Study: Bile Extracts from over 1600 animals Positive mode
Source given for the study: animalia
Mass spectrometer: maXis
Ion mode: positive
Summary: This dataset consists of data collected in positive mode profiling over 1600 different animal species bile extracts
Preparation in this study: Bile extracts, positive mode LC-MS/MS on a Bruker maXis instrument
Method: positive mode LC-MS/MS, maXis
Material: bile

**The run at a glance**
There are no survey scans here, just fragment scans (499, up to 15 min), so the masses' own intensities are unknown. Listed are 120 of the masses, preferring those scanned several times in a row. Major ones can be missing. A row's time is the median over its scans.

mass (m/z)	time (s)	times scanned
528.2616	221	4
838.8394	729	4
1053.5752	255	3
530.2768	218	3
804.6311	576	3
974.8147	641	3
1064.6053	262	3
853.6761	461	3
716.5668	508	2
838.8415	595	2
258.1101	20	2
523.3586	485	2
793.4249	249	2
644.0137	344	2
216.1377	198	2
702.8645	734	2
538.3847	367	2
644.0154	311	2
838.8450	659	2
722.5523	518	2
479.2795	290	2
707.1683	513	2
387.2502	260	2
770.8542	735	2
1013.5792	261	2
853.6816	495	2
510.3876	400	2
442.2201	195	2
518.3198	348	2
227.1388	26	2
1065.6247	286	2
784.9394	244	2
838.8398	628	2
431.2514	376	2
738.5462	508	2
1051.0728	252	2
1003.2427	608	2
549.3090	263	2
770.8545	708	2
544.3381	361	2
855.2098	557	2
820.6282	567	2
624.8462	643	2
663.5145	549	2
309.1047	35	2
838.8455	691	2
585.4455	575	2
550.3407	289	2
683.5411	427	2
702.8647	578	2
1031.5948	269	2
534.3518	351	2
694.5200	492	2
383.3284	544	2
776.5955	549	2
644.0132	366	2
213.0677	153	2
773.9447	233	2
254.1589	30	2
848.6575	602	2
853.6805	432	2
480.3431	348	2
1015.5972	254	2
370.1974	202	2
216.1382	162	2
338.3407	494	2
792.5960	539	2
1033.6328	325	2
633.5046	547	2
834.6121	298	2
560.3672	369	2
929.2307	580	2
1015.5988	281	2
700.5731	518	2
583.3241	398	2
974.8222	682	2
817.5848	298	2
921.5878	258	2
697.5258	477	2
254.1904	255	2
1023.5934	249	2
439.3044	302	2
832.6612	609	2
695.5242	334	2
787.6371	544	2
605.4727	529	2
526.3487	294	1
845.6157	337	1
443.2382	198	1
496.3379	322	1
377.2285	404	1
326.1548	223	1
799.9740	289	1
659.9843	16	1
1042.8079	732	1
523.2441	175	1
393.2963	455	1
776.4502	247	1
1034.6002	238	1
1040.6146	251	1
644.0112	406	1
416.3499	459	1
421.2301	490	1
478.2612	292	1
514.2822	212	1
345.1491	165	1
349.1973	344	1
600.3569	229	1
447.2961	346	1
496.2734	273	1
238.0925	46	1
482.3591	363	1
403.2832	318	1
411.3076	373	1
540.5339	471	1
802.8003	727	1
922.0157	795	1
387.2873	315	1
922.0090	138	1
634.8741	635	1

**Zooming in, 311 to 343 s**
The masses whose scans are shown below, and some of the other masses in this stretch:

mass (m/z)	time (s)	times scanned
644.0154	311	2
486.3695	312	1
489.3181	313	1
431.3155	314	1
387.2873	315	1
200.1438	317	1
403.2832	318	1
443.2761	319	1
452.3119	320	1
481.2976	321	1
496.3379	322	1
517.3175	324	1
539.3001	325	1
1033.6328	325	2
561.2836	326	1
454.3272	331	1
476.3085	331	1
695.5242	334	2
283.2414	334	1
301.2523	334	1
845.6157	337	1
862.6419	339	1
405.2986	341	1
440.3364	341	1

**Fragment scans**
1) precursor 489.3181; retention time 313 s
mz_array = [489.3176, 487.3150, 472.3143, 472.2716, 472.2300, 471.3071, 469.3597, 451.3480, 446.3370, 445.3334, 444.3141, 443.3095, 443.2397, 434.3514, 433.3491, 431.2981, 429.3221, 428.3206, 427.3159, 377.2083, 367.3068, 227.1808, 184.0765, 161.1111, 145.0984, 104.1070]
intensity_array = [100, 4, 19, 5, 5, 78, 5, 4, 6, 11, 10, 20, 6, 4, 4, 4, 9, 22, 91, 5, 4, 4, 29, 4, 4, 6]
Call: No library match. Formula candidates: C24H45N2O8+, score 0.33; C28H42N4NaO2+, score 0.12; C30H41N4O2+, score 0.12. Mass differences fit H2O to 471.3071, CH2O2 to 443.3095. Low-mass fragments fit 104.1070 C5H14NO+.

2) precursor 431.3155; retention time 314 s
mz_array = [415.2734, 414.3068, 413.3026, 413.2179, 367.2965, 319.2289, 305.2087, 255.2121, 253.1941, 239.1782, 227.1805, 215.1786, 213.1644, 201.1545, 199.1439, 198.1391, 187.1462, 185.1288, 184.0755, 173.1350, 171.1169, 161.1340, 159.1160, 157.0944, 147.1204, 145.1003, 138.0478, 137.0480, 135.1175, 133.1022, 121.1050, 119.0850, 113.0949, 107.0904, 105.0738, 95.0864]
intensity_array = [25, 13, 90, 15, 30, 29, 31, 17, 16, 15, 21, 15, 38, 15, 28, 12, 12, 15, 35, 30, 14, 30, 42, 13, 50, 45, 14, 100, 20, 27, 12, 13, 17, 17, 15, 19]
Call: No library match. No formula scored well. Mass differences fit H2O to 413.3026, CH2O2 + H2O to 367.2965. Low-mass fragments fit 135.1175 C10H15+, 95.0864 C7H11+.

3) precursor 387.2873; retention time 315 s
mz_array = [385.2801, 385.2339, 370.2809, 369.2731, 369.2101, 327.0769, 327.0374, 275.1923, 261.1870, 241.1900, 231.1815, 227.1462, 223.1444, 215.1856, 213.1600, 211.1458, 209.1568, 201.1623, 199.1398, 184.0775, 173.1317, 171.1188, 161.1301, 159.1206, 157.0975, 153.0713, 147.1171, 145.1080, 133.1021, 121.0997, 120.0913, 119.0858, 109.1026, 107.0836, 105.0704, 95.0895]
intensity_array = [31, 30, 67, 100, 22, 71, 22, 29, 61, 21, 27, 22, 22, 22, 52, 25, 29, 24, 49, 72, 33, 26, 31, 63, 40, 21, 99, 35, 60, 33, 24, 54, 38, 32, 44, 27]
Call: Ion formula probably C25H39O3+.

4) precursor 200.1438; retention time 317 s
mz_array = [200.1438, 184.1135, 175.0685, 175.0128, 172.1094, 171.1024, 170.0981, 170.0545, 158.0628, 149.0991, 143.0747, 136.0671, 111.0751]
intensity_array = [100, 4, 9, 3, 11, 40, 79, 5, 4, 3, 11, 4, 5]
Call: Ion formula probably C14H18N+. This ion alone may not settle the call.
Peaks:
170.0981 = C12H12N+ (C2H6 lost)
184.1135 = C13H14N+ (CH4 lost)
200.1438 = precursor

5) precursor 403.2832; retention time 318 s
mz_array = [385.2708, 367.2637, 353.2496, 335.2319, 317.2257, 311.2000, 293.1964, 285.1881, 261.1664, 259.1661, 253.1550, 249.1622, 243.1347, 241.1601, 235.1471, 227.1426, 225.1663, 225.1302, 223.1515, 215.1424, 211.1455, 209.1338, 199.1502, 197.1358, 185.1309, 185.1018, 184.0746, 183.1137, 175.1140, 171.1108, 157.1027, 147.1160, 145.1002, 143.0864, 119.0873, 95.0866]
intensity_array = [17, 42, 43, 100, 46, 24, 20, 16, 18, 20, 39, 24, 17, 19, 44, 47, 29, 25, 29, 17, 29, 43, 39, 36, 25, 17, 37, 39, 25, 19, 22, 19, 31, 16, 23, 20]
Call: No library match. No formula scored well. Mass differences fit H2O to 385.2708, 2 H2O to 367.2637. Low-mass fragments fit 95.0866 C7H11+.

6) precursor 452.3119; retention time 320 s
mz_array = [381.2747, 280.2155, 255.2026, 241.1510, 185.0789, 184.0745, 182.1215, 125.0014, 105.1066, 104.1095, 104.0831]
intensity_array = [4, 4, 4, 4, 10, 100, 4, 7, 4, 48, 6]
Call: Ion formula probably C22H47NO6P+.

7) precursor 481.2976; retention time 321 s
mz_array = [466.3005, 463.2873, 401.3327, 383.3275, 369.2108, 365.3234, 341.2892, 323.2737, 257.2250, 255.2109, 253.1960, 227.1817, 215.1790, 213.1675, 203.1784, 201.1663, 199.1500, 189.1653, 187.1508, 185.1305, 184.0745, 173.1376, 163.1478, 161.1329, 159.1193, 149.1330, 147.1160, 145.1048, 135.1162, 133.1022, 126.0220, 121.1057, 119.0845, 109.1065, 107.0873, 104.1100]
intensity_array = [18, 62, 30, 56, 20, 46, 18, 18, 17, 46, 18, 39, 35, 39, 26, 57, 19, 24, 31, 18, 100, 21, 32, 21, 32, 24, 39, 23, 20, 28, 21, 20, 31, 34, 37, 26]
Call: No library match. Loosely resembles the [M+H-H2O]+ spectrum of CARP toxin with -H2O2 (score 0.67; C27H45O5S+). Formula candidates: C27H45O5S+, score 0.56. Under C27H45O5S+: fragment formulas: 463.2873 C27H43O4S+, 383.3275 C27H43O+, 369.2108 C20H33O4S+, 365.3234 C24H45S+, 341.2892 C21H41OS+, 257.2250 C19H29+, 215.1790 C16H23+, 213.1675 C13H25S+, 203.1784 C15H23+, 201.1663 C12H25S+, 187.1508 C11H23S+, 185.1305 C14H17+, 163.1478 C12H19+, 161.1329 C12H17+, 159.1193 C9H19S+, 149.1330 C11H17+, 147.1160 C11H15+, 145.1048 C8H17S+, 135.1162 C10H15+, 133.1022 C10H13+, 119.0845 C9H11+. Mass differences fit H2O to 463.2873.

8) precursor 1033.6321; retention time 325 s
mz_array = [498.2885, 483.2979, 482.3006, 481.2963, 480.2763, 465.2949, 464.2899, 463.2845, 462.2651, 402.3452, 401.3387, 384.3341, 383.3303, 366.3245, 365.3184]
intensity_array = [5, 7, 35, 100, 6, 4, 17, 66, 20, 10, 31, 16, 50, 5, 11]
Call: Ion formula probably C54H97O14S2+.
Peaks:
365.3184 = C27H41+
401.3387 = C27H45O2+

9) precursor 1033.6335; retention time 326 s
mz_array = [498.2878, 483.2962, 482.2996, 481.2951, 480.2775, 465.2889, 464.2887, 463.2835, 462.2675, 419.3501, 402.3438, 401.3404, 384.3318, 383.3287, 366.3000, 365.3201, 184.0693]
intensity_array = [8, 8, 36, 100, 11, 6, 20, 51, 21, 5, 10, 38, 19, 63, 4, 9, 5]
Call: Ion formula probably C54H97O14S2+.
Peaks:
383.3287 = C27H43O+

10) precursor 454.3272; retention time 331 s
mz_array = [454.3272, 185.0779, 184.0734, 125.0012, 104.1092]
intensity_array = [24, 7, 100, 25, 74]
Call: Probably LPC O-14:0, C22H48NO6P, as [M+H]+.
Peaks:
125.0012 = C2H6O4P+
454.3272 = precursor

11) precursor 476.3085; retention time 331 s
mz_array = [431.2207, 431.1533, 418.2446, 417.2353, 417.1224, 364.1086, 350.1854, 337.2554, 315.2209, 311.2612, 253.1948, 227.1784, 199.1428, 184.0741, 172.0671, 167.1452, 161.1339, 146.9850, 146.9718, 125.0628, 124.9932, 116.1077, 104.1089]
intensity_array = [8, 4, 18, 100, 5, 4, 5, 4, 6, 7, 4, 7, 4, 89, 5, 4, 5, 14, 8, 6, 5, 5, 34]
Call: Elutes with scan 10, and together they fit one molecule, C22H48NO6P, as [M+H]+ there and [M+Na]+ here. Tentatively the lipid LPC O-14:0 (C22H48NO6P, [M+Na]+).
Peaks:
116.1077 = C6H14NO+
146.9850 = C4H4O4P+
161.1339 = C12H17+
311.2612 = C19H35O3+
417.2353 = C19H39NaO6P+ (C3H9N lost)

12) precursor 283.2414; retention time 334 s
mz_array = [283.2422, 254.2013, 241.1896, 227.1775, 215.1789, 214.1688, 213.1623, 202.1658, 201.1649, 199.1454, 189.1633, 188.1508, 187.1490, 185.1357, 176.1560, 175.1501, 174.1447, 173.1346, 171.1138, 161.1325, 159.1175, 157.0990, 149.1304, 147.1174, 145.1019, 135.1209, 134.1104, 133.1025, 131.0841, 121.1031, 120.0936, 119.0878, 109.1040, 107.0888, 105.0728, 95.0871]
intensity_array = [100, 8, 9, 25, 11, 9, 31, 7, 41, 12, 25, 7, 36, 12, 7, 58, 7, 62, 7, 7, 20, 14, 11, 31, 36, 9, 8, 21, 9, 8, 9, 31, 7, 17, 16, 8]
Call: Ion formula C21H31+; adduct and structure open.
Peaks:
95.0871 = C7H11+
131.0841 = C10H11+
133.1025 = C10H13+
145.1019 = C11H13+
147.1174 = C11H15+
149.1304 = C11H17+
159.1175 = C12H15+
161.1325 = C12H17+
187.1490 = C14H19+ (C7H12 lost)
189.1633 = C14H21+ (C7H10 lost)
199.1454 = C15H19+ (C6H12 lost)
201.1649 = C15H21+ (C6H10 lost)
213.1623 = C16H21+ (C5H10 lost)
215.1789 = C16H23+ (C5H8 lost)
227.1775 = C17H23+ (C4H8 lost)
283.2422 = precursor

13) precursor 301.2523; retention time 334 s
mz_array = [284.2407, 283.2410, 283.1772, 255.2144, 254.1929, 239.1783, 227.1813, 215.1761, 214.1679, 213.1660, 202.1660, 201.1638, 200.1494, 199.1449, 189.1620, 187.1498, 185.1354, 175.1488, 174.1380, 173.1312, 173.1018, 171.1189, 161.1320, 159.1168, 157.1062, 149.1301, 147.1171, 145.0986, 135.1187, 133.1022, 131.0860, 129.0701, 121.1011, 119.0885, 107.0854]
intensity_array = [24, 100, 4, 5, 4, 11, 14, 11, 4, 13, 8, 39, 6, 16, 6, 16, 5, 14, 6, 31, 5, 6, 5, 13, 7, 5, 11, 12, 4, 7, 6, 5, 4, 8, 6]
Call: Ion formula C21H33O+; adduct and structure open.
Peaks:
107.0854 = C8H11+
121.1011 = C9H13+
129.0701 = C10H9+
131.0860 = C10H11+
133.1022 = C10H13+
147.1171 = C11H15+
159.1168 = C12H15+
161.1320 = C12H17+
173.1312 = C13H17+
175.1488 = C13H19+
187.1498 = C14H19+
189.1620 = C14H21+
201.1638 = C15H21+
227.1813 = C17H23+ (C4H10O lost)
239.1783 = C18H23+
283.2410 = C21H31+ (H2O lost)

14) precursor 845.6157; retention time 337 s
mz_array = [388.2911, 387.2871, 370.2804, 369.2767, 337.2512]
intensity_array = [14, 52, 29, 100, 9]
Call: Ion formula C50H85O10+; adduct and structure open. Class: Steroids and steroid derivatives.
Peaks:
337.2512 = C24H33O+
369.2767 = C25H37O2+
387.2871 = C25H39O3+

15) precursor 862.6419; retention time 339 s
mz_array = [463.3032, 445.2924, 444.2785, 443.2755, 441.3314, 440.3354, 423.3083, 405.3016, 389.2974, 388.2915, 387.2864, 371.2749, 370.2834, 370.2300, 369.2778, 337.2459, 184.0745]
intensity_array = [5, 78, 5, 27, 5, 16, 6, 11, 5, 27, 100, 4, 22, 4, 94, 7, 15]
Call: Ion formula C50H88NO10+; adduct and structure open. This ion alone may not settle the call.
Peaks:
369.2778 = C25H37O2+
387.2864 = C25H39O3+
405.3016 = C25H41O4+
441.3314 = C29H45O3+

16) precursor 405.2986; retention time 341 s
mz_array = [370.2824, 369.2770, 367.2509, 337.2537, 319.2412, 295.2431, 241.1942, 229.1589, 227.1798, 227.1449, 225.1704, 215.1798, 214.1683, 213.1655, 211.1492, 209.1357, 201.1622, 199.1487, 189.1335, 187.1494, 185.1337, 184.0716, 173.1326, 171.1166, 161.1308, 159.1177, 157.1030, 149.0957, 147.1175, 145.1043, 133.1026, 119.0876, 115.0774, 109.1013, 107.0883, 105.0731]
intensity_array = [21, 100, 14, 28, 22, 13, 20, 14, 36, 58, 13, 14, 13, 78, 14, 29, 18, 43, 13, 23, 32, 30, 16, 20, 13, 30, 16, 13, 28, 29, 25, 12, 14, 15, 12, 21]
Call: Formula only (level 4): ion C25H41O4+; adduct uncertain.
Peaks:
109.1013 = C8H13+
133.1026 = C10H13+
147.1175 = C11H15+
149.0957 = C10H13O+
159.1177 = C12H15+
161.1308 = C12H17+
171.1166 = C13H15+
173.1326 = C13H17+
185.1337 = C14H17+
187.1494 = C14H19+
199.1487 = C15H19+
201.1622 = C15H21+
211.1492 = C16H19+
213.1655 = C16H21+
215.1798 = C16H23+
227.1798 = C17H23+
229.1589 = C16H21O+
241.1942 = C18H25+
295.2431 = C22H31+
319.2412 = C24H31+
337.2537 = C24H33O+
369.2770 = C25H37O2+ (2 H2O lost)

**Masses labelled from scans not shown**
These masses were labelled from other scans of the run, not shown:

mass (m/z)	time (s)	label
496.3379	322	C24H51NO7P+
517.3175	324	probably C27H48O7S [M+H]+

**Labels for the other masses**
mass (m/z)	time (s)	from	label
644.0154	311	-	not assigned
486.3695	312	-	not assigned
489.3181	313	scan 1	not assigned
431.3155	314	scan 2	not assigned
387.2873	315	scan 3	tentatively C25H39O3+
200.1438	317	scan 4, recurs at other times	tentatively C14H18N+ (perhaps background, or a peak's tail)
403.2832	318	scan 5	not assigned
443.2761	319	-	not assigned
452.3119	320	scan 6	tentatively C22H47NO6P+
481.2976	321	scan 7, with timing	probably [M+H-2H2O]+ of the molecule that gives 517.3175 (C27H48O7S)
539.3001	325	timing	probably [M+Na]+ of the molecule that gives 517.3175 (C27H48O7S)
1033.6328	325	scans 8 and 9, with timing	probably [2M+H]+ of the molecule that gives 517.3175 (C27H48O7S)
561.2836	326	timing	probably [M+2Na-H]+ of the molecule that gives 517.3175 (C27H48O7S)
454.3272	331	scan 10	likely LPC O-14:0, C22H48NO6P [M+H]+
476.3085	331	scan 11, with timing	probably [M+Na]+ of the molecule that gives 454.3272 (likely LPC O-14:0)
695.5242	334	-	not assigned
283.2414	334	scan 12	C21H31+
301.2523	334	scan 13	C21H33O+
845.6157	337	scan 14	C50H85O10+
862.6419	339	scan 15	probably C50H88NO10+
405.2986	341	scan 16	C25H41O4+
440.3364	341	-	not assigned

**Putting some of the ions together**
- At 324 s, 5 masses probably come from one molecule, C27H48O7S: 517.3175 [M+H]+, 539.3001 [M+Na]+, 481.2976 [M+H-2H2O]+, 561.2836 [M+2Na-H]+ and 1033.6328 [2M+H]+.
- At 331 s, 2 masses probably come from one molecule, likely LPC O-14:0 (C22H48NO6P): 454.3272 [M+H]+ and 476.3085 [M+Na]+.